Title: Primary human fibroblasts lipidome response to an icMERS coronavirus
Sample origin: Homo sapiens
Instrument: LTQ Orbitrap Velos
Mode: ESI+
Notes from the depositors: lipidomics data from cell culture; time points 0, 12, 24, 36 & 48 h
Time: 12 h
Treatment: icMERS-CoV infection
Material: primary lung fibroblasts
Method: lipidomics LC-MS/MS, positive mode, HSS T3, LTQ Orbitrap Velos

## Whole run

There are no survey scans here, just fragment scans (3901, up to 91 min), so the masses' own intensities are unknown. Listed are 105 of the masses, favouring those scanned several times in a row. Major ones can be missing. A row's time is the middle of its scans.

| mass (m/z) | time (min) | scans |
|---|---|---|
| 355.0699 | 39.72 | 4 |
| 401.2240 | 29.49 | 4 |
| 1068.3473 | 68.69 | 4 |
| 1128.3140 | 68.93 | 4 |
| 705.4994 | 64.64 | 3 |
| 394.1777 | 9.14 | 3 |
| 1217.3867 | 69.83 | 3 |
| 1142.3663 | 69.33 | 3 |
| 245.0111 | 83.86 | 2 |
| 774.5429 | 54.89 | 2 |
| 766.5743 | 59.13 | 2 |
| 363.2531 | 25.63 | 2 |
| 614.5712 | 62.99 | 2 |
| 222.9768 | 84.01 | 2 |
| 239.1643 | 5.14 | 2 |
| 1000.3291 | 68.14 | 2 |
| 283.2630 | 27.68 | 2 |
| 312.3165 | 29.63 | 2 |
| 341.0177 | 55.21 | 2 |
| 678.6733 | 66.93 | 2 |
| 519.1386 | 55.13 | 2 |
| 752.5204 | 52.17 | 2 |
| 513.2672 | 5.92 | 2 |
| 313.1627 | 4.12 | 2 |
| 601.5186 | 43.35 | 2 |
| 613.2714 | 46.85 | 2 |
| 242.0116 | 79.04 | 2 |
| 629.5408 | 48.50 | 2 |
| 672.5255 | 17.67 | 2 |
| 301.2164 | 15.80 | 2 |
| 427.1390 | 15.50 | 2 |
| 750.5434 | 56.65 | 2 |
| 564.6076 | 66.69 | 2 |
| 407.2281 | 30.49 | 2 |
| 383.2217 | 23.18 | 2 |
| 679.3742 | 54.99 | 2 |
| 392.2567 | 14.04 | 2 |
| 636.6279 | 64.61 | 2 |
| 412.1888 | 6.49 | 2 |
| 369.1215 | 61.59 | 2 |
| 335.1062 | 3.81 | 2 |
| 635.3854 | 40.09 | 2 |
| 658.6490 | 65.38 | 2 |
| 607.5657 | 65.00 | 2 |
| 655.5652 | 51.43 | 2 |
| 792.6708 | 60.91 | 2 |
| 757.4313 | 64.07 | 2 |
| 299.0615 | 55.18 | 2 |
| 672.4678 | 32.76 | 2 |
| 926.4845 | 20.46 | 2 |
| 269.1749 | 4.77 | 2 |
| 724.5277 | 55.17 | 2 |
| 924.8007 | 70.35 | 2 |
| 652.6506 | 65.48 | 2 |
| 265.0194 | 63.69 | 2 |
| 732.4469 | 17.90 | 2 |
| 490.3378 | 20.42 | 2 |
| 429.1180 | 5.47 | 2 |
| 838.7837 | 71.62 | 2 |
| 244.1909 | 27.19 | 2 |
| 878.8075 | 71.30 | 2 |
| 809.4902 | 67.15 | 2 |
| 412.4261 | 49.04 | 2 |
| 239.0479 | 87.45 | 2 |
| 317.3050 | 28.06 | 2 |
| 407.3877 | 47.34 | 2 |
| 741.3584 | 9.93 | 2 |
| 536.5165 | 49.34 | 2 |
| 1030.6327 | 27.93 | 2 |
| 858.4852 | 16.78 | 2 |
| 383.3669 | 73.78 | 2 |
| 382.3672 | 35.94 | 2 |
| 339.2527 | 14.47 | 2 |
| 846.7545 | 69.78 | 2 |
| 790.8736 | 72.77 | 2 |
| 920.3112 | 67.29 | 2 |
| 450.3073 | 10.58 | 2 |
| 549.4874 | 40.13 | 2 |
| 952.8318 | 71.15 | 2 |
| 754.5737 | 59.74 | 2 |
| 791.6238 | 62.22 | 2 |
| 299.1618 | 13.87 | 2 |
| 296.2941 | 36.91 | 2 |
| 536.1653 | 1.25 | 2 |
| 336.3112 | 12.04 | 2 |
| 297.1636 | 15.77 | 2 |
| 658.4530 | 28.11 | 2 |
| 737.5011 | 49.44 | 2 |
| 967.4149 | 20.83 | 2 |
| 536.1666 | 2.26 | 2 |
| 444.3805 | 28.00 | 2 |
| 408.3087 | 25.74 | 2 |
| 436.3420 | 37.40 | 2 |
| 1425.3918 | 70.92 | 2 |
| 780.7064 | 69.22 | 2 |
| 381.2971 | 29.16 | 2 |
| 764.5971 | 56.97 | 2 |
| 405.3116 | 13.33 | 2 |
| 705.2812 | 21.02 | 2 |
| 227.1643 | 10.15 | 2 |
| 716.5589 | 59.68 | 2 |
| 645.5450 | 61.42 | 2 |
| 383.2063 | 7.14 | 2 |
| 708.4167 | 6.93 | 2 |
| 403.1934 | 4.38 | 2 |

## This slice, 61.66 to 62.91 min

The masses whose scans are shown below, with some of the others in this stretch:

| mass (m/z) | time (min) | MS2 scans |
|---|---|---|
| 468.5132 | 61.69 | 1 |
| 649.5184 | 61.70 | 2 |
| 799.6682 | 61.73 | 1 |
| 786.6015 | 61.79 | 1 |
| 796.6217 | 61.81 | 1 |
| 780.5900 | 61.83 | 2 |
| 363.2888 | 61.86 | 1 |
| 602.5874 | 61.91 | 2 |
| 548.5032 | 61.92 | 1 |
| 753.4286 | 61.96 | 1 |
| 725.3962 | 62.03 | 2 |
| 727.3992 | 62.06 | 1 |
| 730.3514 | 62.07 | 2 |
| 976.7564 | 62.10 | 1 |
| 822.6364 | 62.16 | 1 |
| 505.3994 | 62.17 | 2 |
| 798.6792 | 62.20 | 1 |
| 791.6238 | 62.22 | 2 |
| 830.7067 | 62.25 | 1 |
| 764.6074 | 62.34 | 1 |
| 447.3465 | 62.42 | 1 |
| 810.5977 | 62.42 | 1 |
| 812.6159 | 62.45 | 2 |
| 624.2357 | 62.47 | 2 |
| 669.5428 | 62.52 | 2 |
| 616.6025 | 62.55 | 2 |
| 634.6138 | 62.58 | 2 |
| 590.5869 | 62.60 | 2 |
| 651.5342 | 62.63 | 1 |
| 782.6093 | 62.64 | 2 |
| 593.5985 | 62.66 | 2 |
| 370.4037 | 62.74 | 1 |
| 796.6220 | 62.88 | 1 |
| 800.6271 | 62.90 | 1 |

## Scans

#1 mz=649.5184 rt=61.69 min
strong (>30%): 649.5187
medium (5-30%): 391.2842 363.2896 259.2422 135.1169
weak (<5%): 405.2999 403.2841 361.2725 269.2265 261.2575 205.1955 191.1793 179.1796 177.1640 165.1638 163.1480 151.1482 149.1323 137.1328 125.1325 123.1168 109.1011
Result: Tentative composition C41H70NaO4+. Another ion of the same compound would help confirm this. Confidence 0.74.
Fragment ions:
  m/z 649.5187 C41H70NaO4+ (precursor)
  m/z 405.2999 C25H41O4+
  m/z 403.2841 C25H39O4+
  m/z 391.2842 C24H39O4+
  m/z 363.2896 C23H39O3+
  m/z 269.2265 C20H29+
  m/z 261.2575 C19H33+
  m/z 259.2422 C19H31+
  m/z 205.1955 C15H25+
  m/z 191.1793 C14H23+
  m/z 179.1796 C13H23+
  m/z 177.1640 C13H21+
  m/z 151.1482 C11H19+
  m/z 149.1323 C11H17+
  m/z 135.1169 C10H15+
  m/z 125.1325 C9H17+
  m/z 123.1168 C9H15+
  m/z 109.1011 C8H13+

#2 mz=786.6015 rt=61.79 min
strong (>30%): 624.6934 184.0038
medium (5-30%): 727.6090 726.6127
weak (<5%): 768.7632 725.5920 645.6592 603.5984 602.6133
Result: Tentative composition C44H85NO8P+. Confidence 0.51.

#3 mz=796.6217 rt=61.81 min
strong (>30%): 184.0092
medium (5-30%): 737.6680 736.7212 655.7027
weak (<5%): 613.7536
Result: Tentative composition C46H87NO7P+. A better scan would help confirm this. Much of the strong signal is not assigned to this ion.

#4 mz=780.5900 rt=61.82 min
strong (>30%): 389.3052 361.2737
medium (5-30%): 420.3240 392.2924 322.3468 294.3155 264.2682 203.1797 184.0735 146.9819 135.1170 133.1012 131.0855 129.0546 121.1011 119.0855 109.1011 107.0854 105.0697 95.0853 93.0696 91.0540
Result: Ion formula C45H83NO7P+; adduct and structure open. Confidence 1.00.
Fragment ions:
  m/z 420.3240 C22H47NO4P+
  m/z 392.2924 C20H43NO4P+
  m/z 389.3052 C25H41O3+
  m/z 361.2737 C23H37O3+
  m/z 322.3468 C22H44N+
  m/z 294.3155 C20H40N+
  m/z 264.2682 C18H34N+
  m/z 203.1797 C15H23+
  m/z 184.0735 C5H15NO4P+
  m/z 135.1170 C10H15+
  m/z 133.1012 C10H13+
  m/z 131.0855 C10H11+
  m/z 129.0546 C6H9O3+
  m/z 121.1011 C9H13+
  m/z 119.0855 C9H11+
  m/z 109.1011 C8H13+
  m/z 107.0854 C8H11+
  m/z 105.0697 C8H9+
  m/z 95.0853 C7H11+
  m/z 93.0696 C7H9+
  m/z 91.0540 C7H7+

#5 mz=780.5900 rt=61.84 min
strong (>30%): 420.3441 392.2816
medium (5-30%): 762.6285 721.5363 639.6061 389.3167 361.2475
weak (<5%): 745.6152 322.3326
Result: Ion formula C45H83NO7P+; adduct and structure open. A better scan would help confirm this.

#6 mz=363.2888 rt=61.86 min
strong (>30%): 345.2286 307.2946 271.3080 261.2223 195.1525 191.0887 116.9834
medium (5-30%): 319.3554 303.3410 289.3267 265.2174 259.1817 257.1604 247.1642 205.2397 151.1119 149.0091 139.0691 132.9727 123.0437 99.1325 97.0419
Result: Small ions: 151.1119 C10H15O+, 123.0437 C7H7O2+.

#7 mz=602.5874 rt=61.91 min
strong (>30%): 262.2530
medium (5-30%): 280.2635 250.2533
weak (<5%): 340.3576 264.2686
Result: Ion formula C40H76NO2+; adduct and structure open. Confidence 1.00.
Fragment ions:
  m/z 280.2635 C18H34NO+
  m/z 262.2530 C18H32N+
  m/z 250.2533 C17H32N+

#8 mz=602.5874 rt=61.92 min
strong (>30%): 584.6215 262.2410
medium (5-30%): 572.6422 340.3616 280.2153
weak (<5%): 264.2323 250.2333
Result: Ion formula C40H76NO2+; adduct and structure open. A better scan would help confirm this. Much of the strong signal is not assigned to this ion.

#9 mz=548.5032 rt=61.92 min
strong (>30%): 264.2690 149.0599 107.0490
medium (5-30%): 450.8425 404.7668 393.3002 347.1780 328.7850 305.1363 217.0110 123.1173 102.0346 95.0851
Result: Tentative composition C35H66NO3+. Confidence 0.79.
Fragment ions:
  m/z 264.2690 C18H34N+
  m/z 149.0599 C9H9O2+
  m/z 123.1173 C9H15+
  m/z 107.0490 C7H7O+
  m/z 102.0346 C7H4N+
  m/z 95.0851 C7H11+
Structure candidates for C35H62O3 [M+NH4]+, most likely first:
  0.16 Irganox 1076, CCCCCCCCCCCCCCCCCCOC(=O)CCc1cc(C(C)(C)C)c(O)c(C(C)(C)C)c1
  0.10 hexacosyl 3-(4-hydroxyphenyl)propanoate, CCCCCCCCCCCCCCCCCCCCCCCCCCOC(=O)CCc1ccc(O)cc1
  0.04 3-(4-hydroxyphenyl)propyl hexacosanoate, CCCCCCCCCCCCCCCCCCCCCCCCCC(=O)OCCCc1ccc(O)cc1
  0.70 none of these

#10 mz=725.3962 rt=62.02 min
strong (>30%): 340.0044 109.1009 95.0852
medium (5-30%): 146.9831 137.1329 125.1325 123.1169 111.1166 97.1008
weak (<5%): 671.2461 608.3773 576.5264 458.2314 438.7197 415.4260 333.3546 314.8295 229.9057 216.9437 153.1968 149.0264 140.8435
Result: Small ions: 137.1329 C10H17+, 125.1325 C9H17+, 123.1169 C9H15+, 111.1166 C8H15+, 109.1009 C8H13+, 97.1008 C7H13+, 95.0852 C7H11+.

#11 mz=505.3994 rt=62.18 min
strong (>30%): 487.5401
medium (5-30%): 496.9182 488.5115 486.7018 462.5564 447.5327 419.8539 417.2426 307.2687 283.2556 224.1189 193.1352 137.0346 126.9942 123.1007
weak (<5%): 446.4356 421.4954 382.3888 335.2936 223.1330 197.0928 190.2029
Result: Tentative composition C30H53N2O4+. A better scan would help confirm this. Much of the strong signal is not assigned to this ion.

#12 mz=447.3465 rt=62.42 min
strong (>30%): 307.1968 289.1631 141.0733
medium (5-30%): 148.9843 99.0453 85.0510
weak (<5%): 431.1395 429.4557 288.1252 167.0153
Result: Tentative composition C28H47O4+. A better scan would help confirm this. Much of the strong signal is not assigned to this ion.

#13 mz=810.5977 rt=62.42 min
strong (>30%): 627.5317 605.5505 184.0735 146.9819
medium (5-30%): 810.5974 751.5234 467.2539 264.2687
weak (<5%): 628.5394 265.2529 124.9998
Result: Ion formula C44H86NNaO8P+; adduct and structure open. A better scan would help confirm this. Confidence 0.93.
Fragment ions:
  m/z 810.5974 C44H86NNaO8P+ (precursor)
  m/z 751.5234 C41H77NaO8P+ loss of C3H9N
  m/z 627.5317 C39H72NaO4+
  m/z 605.5505 C39H73O4+
  m/z 467.2539 C23H41NaO6P+
  m/z 264.2687 C18H34N+
  m/z 146.9819 C2H5NaO4P+

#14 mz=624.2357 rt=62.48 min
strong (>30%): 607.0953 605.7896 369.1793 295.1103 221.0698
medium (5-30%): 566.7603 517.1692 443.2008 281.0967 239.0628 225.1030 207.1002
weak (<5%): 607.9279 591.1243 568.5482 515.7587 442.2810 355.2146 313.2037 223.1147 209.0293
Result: Reads as siloxane background ion. A better scan would help confirm this. Confidence 0.93.

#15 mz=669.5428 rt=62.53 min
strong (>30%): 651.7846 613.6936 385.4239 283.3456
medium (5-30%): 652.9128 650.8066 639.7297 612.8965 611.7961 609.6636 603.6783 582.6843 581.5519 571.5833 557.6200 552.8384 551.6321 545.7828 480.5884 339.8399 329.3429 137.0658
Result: Reads as inorganic or metal-containing ion. Confidence 0.65.

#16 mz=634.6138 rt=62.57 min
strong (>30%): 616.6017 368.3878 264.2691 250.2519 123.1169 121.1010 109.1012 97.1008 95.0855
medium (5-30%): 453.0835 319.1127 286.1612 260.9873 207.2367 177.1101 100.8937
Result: Ion C41H80NO3+, likely [M+H]+ of C41H79NO3; structure open. Confidence 0.90.
Fragment ions:
  m/z 616.6017 C41H78NO2+ loss of H2O
  m/z 368.3878 C24H50NO+
  m/z 264.2691 C18H34N+
  m/z 250.2519 C17H32N+
  m/z 123.1169 C9H15+
  m/z 121.1010 C9H13+
  m/z 109.1012 C8H13+
  m/z 97.1008 C7H13+
  m/z 95.0855 C7H11+

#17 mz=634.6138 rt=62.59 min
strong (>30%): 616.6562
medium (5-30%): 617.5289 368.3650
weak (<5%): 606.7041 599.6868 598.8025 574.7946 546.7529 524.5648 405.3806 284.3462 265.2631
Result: Ion formula C41H80NO3+; adduct and structure open. A better scan would help confirm this. Much of the strong signal is not assigned to this ion.

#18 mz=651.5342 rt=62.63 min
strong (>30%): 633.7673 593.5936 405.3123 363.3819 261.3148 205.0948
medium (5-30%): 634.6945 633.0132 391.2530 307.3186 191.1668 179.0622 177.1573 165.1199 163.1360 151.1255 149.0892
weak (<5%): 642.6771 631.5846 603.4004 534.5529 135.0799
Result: Tentative composition C43H71O4+. Much of the strong signal is not assigned to this ion.

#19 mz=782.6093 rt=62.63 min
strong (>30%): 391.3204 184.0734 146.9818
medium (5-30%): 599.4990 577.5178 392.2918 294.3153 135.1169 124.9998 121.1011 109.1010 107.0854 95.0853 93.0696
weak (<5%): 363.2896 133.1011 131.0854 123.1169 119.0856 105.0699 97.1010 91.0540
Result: Ion formula C45H85NO7P+; adduct and structure open. Confidence 0.97.
Fragment ions:
  m/z 577.5178 C37H69O4+
  m/z 392.2918 C20H43NO4P+
  m/z 391.3204 C25H43O3+
  m/z 363.2896 C23H39O3+
  m/z 294.3153 C20H40N+
  m/z 184.0734 C5H15NO4P+
  m/z 135.1169 C10H15+
  m/z 133.1011 C10H13+
  m/z 124.9998 C2H6O4P+
  m/z 123.1169 C9H15+
  m/z 121.1011 C9H13+
  m/z 109.1010 C8H13+
  m/z 107.0854 C8H11+
  m/z 95.0853 C7H11+
  m/z 93.0696 C7H9+
  m/z 91.0540 C7H7+

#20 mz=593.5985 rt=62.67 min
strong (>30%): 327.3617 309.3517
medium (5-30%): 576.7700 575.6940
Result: Tentative composition C38H77N2O2+. Confidence 0.81.
Fragment ions:
  m/z 327.3617 C22H47O+
  m/z 309.3517 C22H45+

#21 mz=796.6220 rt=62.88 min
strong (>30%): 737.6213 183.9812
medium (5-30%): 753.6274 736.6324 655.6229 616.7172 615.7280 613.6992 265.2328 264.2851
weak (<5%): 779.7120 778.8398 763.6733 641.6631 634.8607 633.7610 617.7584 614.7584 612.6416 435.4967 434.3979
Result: Tentative composition C46H87NO7P+. A better scan would help confirm this.

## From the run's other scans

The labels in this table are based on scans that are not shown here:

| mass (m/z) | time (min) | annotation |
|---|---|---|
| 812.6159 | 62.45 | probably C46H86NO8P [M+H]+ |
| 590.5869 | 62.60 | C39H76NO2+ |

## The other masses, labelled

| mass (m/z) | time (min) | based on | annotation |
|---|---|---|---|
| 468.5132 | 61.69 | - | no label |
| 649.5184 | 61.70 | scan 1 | tentatively C41H70NaO4+ |
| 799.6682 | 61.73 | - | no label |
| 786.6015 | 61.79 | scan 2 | tentatively C44H85NO8P+ |
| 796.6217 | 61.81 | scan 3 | tentatively C46H87NO7P+ (the spectrum may be mixed) |
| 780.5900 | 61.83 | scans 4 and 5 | C45H83NO7P+ |
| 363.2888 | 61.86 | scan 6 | no label |
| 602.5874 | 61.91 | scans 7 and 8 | C40H76NO2+ |
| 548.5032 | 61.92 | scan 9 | tentatively C35H66NO3+ |
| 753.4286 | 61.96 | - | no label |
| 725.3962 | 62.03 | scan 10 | no label |
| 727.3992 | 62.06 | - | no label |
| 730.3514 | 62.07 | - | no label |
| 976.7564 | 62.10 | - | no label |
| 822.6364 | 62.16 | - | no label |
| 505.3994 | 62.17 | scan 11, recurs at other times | tentatively C30H53N2O4+ (the spectrum may be mixed) (perhaps background, or a peak's tail) |
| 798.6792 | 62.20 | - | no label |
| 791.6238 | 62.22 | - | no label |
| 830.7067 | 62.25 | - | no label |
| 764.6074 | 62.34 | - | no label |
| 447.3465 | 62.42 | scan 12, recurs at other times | tentatively C28H47O4+ (the spectrum may be mixed) (perhaps background, or a peak's tail) |
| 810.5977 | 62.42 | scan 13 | probably C44H86NNaO8P+ |
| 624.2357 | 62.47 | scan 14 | probably a siloxane background ion |
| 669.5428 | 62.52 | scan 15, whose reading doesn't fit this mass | no label |
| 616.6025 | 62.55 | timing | probably [M+H-H2O]+ of the molecule that gives 634.6138 (C41H79NO3) |
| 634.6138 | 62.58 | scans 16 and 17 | probably C41H79NO3 [M+H]+ |
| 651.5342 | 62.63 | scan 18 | tentatively C43H71O4+ (the spectrum may be mixed) |
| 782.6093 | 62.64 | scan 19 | C45H85NO7P+ |
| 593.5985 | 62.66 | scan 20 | tentatively C38H77N2O2+ |
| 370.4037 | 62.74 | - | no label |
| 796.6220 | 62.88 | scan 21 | tentatively C46H87NO7P+ |
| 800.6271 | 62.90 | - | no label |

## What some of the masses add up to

- At 62.58 min, 2 masses probably come from one molecule, C41H79NO3: 634.6138 [M+H]+ and 616.6025 [M+H-H2O]+.